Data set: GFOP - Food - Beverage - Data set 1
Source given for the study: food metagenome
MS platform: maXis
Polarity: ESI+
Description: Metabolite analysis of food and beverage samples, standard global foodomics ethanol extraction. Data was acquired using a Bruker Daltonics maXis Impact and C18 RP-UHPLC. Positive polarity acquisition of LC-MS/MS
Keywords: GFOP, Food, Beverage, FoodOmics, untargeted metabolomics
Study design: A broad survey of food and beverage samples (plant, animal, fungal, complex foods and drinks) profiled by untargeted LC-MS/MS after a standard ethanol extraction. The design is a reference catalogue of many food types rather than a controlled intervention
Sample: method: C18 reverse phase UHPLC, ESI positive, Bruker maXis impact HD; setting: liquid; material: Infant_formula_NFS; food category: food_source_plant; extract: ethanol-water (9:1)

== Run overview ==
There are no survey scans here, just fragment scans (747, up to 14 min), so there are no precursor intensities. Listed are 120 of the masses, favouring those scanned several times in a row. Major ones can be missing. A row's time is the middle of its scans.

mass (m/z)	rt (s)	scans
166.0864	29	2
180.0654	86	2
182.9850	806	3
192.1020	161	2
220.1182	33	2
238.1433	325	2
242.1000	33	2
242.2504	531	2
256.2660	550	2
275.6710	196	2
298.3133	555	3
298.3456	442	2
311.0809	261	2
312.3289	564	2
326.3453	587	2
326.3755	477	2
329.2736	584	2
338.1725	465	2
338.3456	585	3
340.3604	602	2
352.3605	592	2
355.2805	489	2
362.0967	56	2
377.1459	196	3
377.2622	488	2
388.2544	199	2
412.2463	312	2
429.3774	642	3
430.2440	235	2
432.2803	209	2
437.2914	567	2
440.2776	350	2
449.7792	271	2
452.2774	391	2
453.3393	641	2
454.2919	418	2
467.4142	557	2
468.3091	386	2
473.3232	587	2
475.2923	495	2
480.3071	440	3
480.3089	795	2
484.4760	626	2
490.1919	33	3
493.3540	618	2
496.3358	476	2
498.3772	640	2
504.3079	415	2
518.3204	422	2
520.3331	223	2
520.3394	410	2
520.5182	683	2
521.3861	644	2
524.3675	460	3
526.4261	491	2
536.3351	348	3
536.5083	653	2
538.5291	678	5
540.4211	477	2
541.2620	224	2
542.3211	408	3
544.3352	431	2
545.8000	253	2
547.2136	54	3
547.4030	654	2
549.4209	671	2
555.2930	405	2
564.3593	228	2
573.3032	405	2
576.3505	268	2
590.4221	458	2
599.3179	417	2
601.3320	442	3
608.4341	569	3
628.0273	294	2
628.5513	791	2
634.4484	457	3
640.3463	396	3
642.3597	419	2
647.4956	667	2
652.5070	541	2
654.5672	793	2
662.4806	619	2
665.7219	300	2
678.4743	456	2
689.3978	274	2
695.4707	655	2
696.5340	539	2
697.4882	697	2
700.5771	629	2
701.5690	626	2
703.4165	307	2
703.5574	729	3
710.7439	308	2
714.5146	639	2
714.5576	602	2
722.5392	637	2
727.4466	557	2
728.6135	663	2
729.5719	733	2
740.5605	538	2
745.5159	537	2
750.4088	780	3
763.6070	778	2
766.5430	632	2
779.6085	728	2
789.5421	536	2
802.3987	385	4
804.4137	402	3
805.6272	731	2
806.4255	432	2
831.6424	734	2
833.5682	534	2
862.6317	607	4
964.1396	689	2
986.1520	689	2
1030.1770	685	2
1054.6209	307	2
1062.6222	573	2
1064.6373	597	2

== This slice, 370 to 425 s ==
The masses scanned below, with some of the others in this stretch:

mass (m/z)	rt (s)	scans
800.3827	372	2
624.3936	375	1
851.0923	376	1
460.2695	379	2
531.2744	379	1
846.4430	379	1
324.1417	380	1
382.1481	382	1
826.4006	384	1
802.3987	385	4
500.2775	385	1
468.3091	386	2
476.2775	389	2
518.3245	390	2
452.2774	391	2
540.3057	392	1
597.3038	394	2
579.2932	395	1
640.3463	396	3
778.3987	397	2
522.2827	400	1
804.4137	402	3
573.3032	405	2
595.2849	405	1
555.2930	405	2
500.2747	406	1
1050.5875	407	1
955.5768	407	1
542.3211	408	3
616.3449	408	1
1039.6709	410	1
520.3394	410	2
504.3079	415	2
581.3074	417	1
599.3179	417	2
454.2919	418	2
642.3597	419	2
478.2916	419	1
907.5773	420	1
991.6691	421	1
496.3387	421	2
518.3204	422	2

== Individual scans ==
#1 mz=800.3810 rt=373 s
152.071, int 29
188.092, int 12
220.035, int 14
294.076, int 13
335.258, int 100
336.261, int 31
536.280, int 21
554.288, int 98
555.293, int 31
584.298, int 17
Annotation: Low-mass fragments fit 152.071 C8H10NO2+. Formula: undetermined. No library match.

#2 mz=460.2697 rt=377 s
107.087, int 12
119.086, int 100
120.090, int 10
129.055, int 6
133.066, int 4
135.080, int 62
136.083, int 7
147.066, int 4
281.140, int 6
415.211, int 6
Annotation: Low-mass fragments fit 129.055 C6H9O3+, 119.086 C9H11+, 107.087 C8H11+. Formula: undetermined. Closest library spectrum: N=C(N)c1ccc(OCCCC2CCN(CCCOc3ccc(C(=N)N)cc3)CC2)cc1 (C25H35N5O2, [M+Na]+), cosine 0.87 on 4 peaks; too weak to name it.

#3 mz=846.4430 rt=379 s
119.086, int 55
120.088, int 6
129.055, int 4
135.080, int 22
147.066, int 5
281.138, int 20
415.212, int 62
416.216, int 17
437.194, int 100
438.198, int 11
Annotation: Best ion formula, uncertain: C48H64NO12+. This ion alone may not settle the call.

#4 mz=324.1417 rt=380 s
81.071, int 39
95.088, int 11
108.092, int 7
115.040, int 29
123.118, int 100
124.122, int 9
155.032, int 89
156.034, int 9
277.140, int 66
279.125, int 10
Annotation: C14H23NNaO6+; most likely C14H23NO6 as [M+Na]+. No structure assigned. This scan alone may not settle the call.

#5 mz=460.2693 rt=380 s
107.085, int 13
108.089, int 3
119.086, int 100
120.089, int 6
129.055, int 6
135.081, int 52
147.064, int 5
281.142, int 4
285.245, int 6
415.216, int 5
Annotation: Low-mass fragments fit 119.086 C9H11+. Formula: undetermined. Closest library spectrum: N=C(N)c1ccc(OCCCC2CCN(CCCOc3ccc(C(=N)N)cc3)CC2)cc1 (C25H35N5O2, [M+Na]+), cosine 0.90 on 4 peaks; too weak to name it.

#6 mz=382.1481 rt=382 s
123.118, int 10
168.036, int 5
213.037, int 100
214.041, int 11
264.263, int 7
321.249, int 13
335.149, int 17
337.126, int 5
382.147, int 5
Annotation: Assigned ions: 337.126 C15H22NaO7+, 213.037 C7H10NaO6+, 123.118 C9H15+. Best ion formula, uncertain: C16H25NNaO8+.

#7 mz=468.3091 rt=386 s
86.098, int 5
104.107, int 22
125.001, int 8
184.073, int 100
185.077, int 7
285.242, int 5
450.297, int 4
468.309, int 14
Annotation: Fragments are those of a lysophosphatidylcholine. Mass fits LPC 14:0, C22H46NO7P, as [M+H]+.

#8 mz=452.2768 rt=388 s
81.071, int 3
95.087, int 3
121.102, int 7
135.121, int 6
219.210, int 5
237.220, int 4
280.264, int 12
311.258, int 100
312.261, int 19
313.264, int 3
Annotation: Fragment formulas: 311.258 C19H35O3+, 280.264 C18H34NO+, 121.102 C9H13+. Lipid: LPE 16:1 (C21H42NO7P, [M+H]+). Double-bond position and branching are not determined.

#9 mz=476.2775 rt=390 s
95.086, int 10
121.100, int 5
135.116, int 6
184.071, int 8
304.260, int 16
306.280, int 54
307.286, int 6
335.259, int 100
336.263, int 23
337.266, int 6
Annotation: Ion formula C23H43NO7P+; adduct and structure open. Likely class: Glycerophospholipids.

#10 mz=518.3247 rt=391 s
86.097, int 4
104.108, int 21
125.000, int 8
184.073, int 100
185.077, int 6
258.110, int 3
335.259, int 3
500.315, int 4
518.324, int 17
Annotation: lysophosphatidylcholine; LPC 18:3; C26H48NO7P; [M+H]+. Double-bond position and branching are not determined.

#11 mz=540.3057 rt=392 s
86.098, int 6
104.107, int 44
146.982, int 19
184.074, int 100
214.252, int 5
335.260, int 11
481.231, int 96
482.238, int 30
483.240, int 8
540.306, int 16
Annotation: Comes out with scan 10, and the two masses fit one molecule, C26H48NO7P, as [M+H]+ there and [M+Na]+ here. That would make the ion C26H48NNaO7P+.

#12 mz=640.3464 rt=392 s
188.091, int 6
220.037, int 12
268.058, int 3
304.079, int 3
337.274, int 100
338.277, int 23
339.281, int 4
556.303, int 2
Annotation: Ion formula C29H55NO12P+; adduct and structure open.

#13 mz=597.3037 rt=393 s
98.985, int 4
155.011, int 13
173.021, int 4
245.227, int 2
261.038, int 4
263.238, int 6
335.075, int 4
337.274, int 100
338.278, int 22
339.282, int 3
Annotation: A weak lead: LPI 18:2, C27H49O12P, [M+H]+.

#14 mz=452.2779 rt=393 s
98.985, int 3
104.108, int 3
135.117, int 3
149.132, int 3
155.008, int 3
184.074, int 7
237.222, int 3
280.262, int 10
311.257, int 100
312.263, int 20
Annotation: Ion formula C21H43NO7P+; adduct and structure open. This scan alone may not settle the call.

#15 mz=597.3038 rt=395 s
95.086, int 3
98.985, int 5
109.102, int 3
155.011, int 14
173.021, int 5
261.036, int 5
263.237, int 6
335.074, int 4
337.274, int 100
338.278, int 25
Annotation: Fragments: 337.274 C21H37O3+, 263.237 C18H31O+, 173.021 C3H10O6P+, 155.011 C3H8O5P+. A weak lead: LPI 18:2, C27H49O12P, [M+H]+.

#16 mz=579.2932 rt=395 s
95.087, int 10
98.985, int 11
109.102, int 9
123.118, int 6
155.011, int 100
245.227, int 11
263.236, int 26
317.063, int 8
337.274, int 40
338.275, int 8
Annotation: Comes out with scan 13, and together they fit one molecule, C27H49O12P, as [M+H]+ there and [M+H-H2O]+ here. That would make the ion C27H48O11P+.

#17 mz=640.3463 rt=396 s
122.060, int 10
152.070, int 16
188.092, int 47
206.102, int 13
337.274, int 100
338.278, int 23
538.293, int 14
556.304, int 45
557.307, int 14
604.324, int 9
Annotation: C29H55NO12P+; most likely C29H54NO12P as [M+H]+. No structure assigned.
Candidates for C29H54NO12P [M+H]+, with the chance of each: 0.44 CCCCCC=CCC=CCCCCCCCC(=O)OCC(O)COP(=O)(O)OCCNCC1(O)OCC(O)C(O)C1O; 0.27 CCCCCC=CCC=CCCCCCCCC(=O)OC(CO)COP(=O)(O)OCCNCC1(O)OCC(O)C(O)C1O; 0.06 Hexosyl LPE 18:2, CCCCCC=CCC=CCCCCCCCC(=O)OC(CO)COP(=O)(O)OCCNC1OC(CO)C(O)C(O)C1O; 0.23 something else

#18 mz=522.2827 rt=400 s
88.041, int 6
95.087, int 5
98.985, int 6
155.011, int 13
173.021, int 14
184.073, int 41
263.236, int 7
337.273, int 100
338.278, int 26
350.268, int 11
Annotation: Likely the lipid LPS 18:2 (C24H44NO9P, [M+H]+).

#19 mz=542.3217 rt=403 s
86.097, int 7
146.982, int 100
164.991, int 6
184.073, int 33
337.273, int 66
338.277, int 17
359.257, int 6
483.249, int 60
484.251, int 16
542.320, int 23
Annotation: Precursor loses C3H9N to 483.249. C26H50NNaO7P+; most likely C26H50NO7P as [M+Na]+. No structure assigned. Likely class: Glycerophospholipids.

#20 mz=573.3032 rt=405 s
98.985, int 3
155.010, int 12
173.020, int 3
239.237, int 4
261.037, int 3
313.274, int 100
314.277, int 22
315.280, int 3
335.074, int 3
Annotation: Fragments: 313.274 C19H37O3+, 155.010 C3H8O5P+. Likely the lipid LPI 16:0 (C25H49O12P, [M+H]+).

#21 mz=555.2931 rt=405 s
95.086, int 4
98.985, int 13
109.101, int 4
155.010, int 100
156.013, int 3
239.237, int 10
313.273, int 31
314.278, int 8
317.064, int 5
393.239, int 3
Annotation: Likely the lipid LPI 16:0 (C25H49O12P, [M+H-H2O]+).

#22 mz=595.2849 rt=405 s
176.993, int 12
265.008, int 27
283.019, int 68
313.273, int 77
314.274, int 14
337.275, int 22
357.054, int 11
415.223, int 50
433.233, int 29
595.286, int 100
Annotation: Appears at about the same time as scan 20, and together they fit one molecule, C25H49O12P, as [M+H]+ there and [M+Na]+ here. That would make the ion C25H49NaO12P+.

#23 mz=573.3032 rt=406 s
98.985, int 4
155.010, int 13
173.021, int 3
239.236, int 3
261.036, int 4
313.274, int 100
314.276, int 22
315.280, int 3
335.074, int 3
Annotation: Likely the lipid LPI 16:0 (C25H49O12P, [M+H]+).

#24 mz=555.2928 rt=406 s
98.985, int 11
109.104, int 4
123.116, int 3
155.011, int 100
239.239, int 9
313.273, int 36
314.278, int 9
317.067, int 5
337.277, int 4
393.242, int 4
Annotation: Likely the lipid LPI 16:0 (C25H49O12P, [M+H-H2O]+). This scan alone may not settle the call.

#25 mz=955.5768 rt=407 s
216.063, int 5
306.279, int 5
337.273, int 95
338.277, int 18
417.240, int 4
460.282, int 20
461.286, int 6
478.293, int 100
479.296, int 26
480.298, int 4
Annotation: Best ion formula, uncertain: C46H89N2O14P2+. Likely class: Glycerophospholipids.

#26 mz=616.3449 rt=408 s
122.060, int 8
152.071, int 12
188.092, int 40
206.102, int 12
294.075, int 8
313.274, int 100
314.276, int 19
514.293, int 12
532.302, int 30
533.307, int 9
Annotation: C27H55NO12P+; most likely C27H54NO12P as [M+H]+. No structure assigned. Likely class: Glycerophospholipids.
Candidates for C27H54NO12P [M+H]+, with the chance of each: 0.41 CCCCCCCCCCCCCCCC(=O)OCC(O)COP(=O)(O)OCCNCC1(O)OCC(O)C(O)C1O; 0.13 CCCCCCCCCCCCCCCC(=O)OC(CO)COP(=O)(O)OCCNCC1(O)OCC(O)C(O)C1O; 0.46 something else

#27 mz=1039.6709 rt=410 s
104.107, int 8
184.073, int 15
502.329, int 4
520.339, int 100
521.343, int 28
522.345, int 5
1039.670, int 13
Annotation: Comes out with scan 19, and together they fit one molecule, C26H50NO7P, as [M+Na]+ there and [2M+H]+ here. The ion is then C52H101N2O14P2+.

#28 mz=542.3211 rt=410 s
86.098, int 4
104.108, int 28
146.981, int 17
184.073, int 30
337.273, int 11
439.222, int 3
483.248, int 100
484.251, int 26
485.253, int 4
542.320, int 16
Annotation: C26H50NNaO7P+; most likely C26H50NO7P as [M+Na]+. No structure assigned. Likely class: Glycerophospholipids.

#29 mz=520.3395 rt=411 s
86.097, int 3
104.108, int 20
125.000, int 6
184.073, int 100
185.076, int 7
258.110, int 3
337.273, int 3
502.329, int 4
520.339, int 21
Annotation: Appears at about the same time as scan 19, and together they fit one molecule, C26H50NO7P, as [M+Na]+ there and [M+H]+ here. Assigned ions: 184.073 C5H15NO4P+, 104.108 C5H14NO+. Fragments are those of a lysophosphatidylcholine. Mass fits LPC 18:2, C26H50NO7P, as [M+H]+.

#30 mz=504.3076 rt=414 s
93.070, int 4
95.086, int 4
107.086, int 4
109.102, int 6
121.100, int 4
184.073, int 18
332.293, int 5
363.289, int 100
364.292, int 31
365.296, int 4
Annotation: Precursor loses C2H8NO4P to 363.289. Ion formula C25H47NO7P+; adduct and structure open. This scan alone may not settle the call.

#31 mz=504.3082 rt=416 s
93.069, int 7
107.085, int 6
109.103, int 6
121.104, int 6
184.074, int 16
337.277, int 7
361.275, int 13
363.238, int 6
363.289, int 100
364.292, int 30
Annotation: Assigned ions: 363.289 C23H39O3+, 361.275 C23H37O3+, 337.277 C21H37O3+, 184.074 C5H15NO4P+. Ion formula C25H47NO7P+; adduct and structure open.

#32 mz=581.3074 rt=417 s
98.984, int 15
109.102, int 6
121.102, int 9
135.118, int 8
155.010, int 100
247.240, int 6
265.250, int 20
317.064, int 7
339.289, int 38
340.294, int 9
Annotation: Best ion formula, uncertain: C27H50O11P+. This ion alone may not settle the call.

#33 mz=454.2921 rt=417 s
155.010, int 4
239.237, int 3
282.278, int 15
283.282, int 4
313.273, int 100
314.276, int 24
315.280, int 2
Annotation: [M+H]+ of LPE 16:0, C21H44NO7P (rule-based lipid annotation). Branching and the place of the chain on the backbone are not determined.

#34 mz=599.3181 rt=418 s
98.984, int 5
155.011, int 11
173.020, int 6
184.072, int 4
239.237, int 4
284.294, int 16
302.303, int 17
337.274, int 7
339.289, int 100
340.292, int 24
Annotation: Best ion formula, uncertain: C27H52O12P+. This scan alone may not settle the call.

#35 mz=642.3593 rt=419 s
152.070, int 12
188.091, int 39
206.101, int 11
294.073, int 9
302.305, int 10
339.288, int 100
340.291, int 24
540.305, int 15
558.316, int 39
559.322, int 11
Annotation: Formula: undetermined. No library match.

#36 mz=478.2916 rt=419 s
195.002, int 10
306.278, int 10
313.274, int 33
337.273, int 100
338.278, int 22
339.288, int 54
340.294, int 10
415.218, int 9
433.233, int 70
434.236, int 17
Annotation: Precursor loses C2H7N to 433.233, C2H8NO4P to 337.273. Best ion formula, uncertain: C23H45NO7P+. This spectrum alone may not be enough to confirm it.

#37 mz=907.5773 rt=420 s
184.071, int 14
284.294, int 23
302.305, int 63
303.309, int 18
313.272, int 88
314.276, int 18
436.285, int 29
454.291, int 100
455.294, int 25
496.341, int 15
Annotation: Elutes with scan 33, and together they fit one molecule, C21H44NO7P, as [M+H]+ there and [2M+H]+ here. That would make the ion C42H89N2O14P2+.

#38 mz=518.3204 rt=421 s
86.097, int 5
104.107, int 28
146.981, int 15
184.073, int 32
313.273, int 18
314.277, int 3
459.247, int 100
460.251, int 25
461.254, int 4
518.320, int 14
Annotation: Precursor loses C3H9N to 459.247. Ion formula C24H50NNaO7P+; adduct and structure open. This scan alone may not settle the call.

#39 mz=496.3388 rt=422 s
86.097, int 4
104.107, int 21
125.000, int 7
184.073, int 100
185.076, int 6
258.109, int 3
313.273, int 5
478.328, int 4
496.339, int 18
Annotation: Level 3: LPC 16:0 | C24H50NO7P | [M+H]+. Branching and the place of the chain on the backbone are not determined.

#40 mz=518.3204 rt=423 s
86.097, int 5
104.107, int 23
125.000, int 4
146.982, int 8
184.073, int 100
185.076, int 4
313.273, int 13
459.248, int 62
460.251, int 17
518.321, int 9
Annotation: Elutes with scan 39, and the two masses fit one molecule, C24H50NO7P, as [M+H]+ there and [M+Na]+ here. So this ion is probably C24H50NNaO7P+.

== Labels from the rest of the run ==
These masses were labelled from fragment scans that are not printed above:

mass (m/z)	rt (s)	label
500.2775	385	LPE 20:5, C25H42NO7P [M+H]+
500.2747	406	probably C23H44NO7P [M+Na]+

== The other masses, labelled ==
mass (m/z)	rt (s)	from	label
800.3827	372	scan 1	unknown
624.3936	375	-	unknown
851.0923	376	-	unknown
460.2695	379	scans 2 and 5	unknown
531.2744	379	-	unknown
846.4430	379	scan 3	tentatively C48H64NO12+
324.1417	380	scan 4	probably C14H23NO6 [M+Na]+
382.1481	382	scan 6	tentatively C16H25NNaO8+
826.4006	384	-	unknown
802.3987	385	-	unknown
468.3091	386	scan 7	LPC 14:0, C22H46NO7P [M+H]+
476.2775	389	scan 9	C23H43NO7P+
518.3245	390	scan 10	LPC 18:3, C26H48NO7P [M+H]+
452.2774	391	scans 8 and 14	LPE 16:1, C21H42NO7P [M+H]+
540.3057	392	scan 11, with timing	probably [M+Na]+ of the molecule that gives 518.3245 (LPC 18:3)
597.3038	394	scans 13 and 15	tentatively LPI 18:2, C27H49O12P [M+H]+
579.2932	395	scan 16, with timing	probably [M+H-H2O]+ of the molecule that gives 597.3038 (tentatively LPI 18:2)
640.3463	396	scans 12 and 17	probably C29H54NO12P [M+H]+
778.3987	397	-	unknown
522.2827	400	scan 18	likely LPS 18:2, C24H44NO9P [M+H]+
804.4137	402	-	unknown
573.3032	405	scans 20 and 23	likely LPI 16:0, C25H49O12P [M+H]+
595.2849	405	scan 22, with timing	probably [M+Na]+ of the molecule that gives 573.3032 (likely LPI 16:0)
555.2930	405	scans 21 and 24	likely LPI 16:0, C25H49O12P [M+H-H2O]+
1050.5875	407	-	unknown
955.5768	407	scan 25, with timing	probably [2M+H]+ of the molecule that gives 500.2747 (C23H44NO7P)
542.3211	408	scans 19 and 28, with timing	probably [M+Na]+ of the molecule that gives 520.3394 (LPC 18:2)
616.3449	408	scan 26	probably C27H54NO12P [M+H]+
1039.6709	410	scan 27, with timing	probably [2M+H]+ of the molecule that gives 520.3394 (LPC 18:2)
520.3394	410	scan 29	LPC 18:2, C26H50NO7P [M+H]+
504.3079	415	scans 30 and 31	probably C25H47NO7P+
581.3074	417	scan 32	tentatively C27H50O11P+
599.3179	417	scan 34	tentatively C27H52O12P+
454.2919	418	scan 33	LPE 16:0, C21H44NO7P [M+H]+
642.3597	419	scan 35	unknown
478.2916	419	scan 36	tentatively C23H45NO7P+
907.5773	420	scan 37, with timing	probably [2M+H]+ of the molecule that gives 454.2919 (LPE 16:0)
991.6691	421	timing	probably [2M+H]+ of the molecule that gives 496.3387 (LPC 16:0)
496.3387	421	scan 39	LPC 16:0, C24H50NO7P [M+H]+
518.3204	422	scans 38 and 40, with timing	probably [M+Na]+ of the molecule that gives 496.3387 (LPC 16:0)

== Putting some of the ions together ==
- At 390 s, 2 masses probably come from one molecule, LPC 18:3 (C26H48NO7P): 518.3245 [M+H]+ and 540.3057 [M+Na]+.
- At 394 s, 2 masses probably come from one molecule, tentatively LPI 18:2 (C27H49O12P): 597.3038 [M+H]+ and 579.2932 [M+H-H2O]+.
- At 405 s, 2 masses probably come from one molecule, likely LPI 16:0 (C25H49O12P): 573.3032 [M+H]+ and 595.2849 [M+Na]+.
- At 406 s, 2 masses probably come from one molecule, C23H44NO7P: 500.2747 [M+Na]+ and 955.5768 [2M+H]+.
- At 410 s, 3 masses probably come from one molecule, LPC 18:2 (C26H50NO7P): 520.3394 [M+H]+, 542.3211 [M+Na]+ and 1039.6709 [2M+H]+.
- At 418 s, 2 masses probably come from one molecule, LPE 16:0 (C21H44NO7P): 454.2919 [M+H]+ and 907.5773 [2M+H]+.
- At 421 s, 3 masses probably come from one molecule, LPC 16:0 (C24H50NO7P): 496.3387 [M+H]+, 518.3204 [M+Na]+ and 991.6691 [2M+H]+.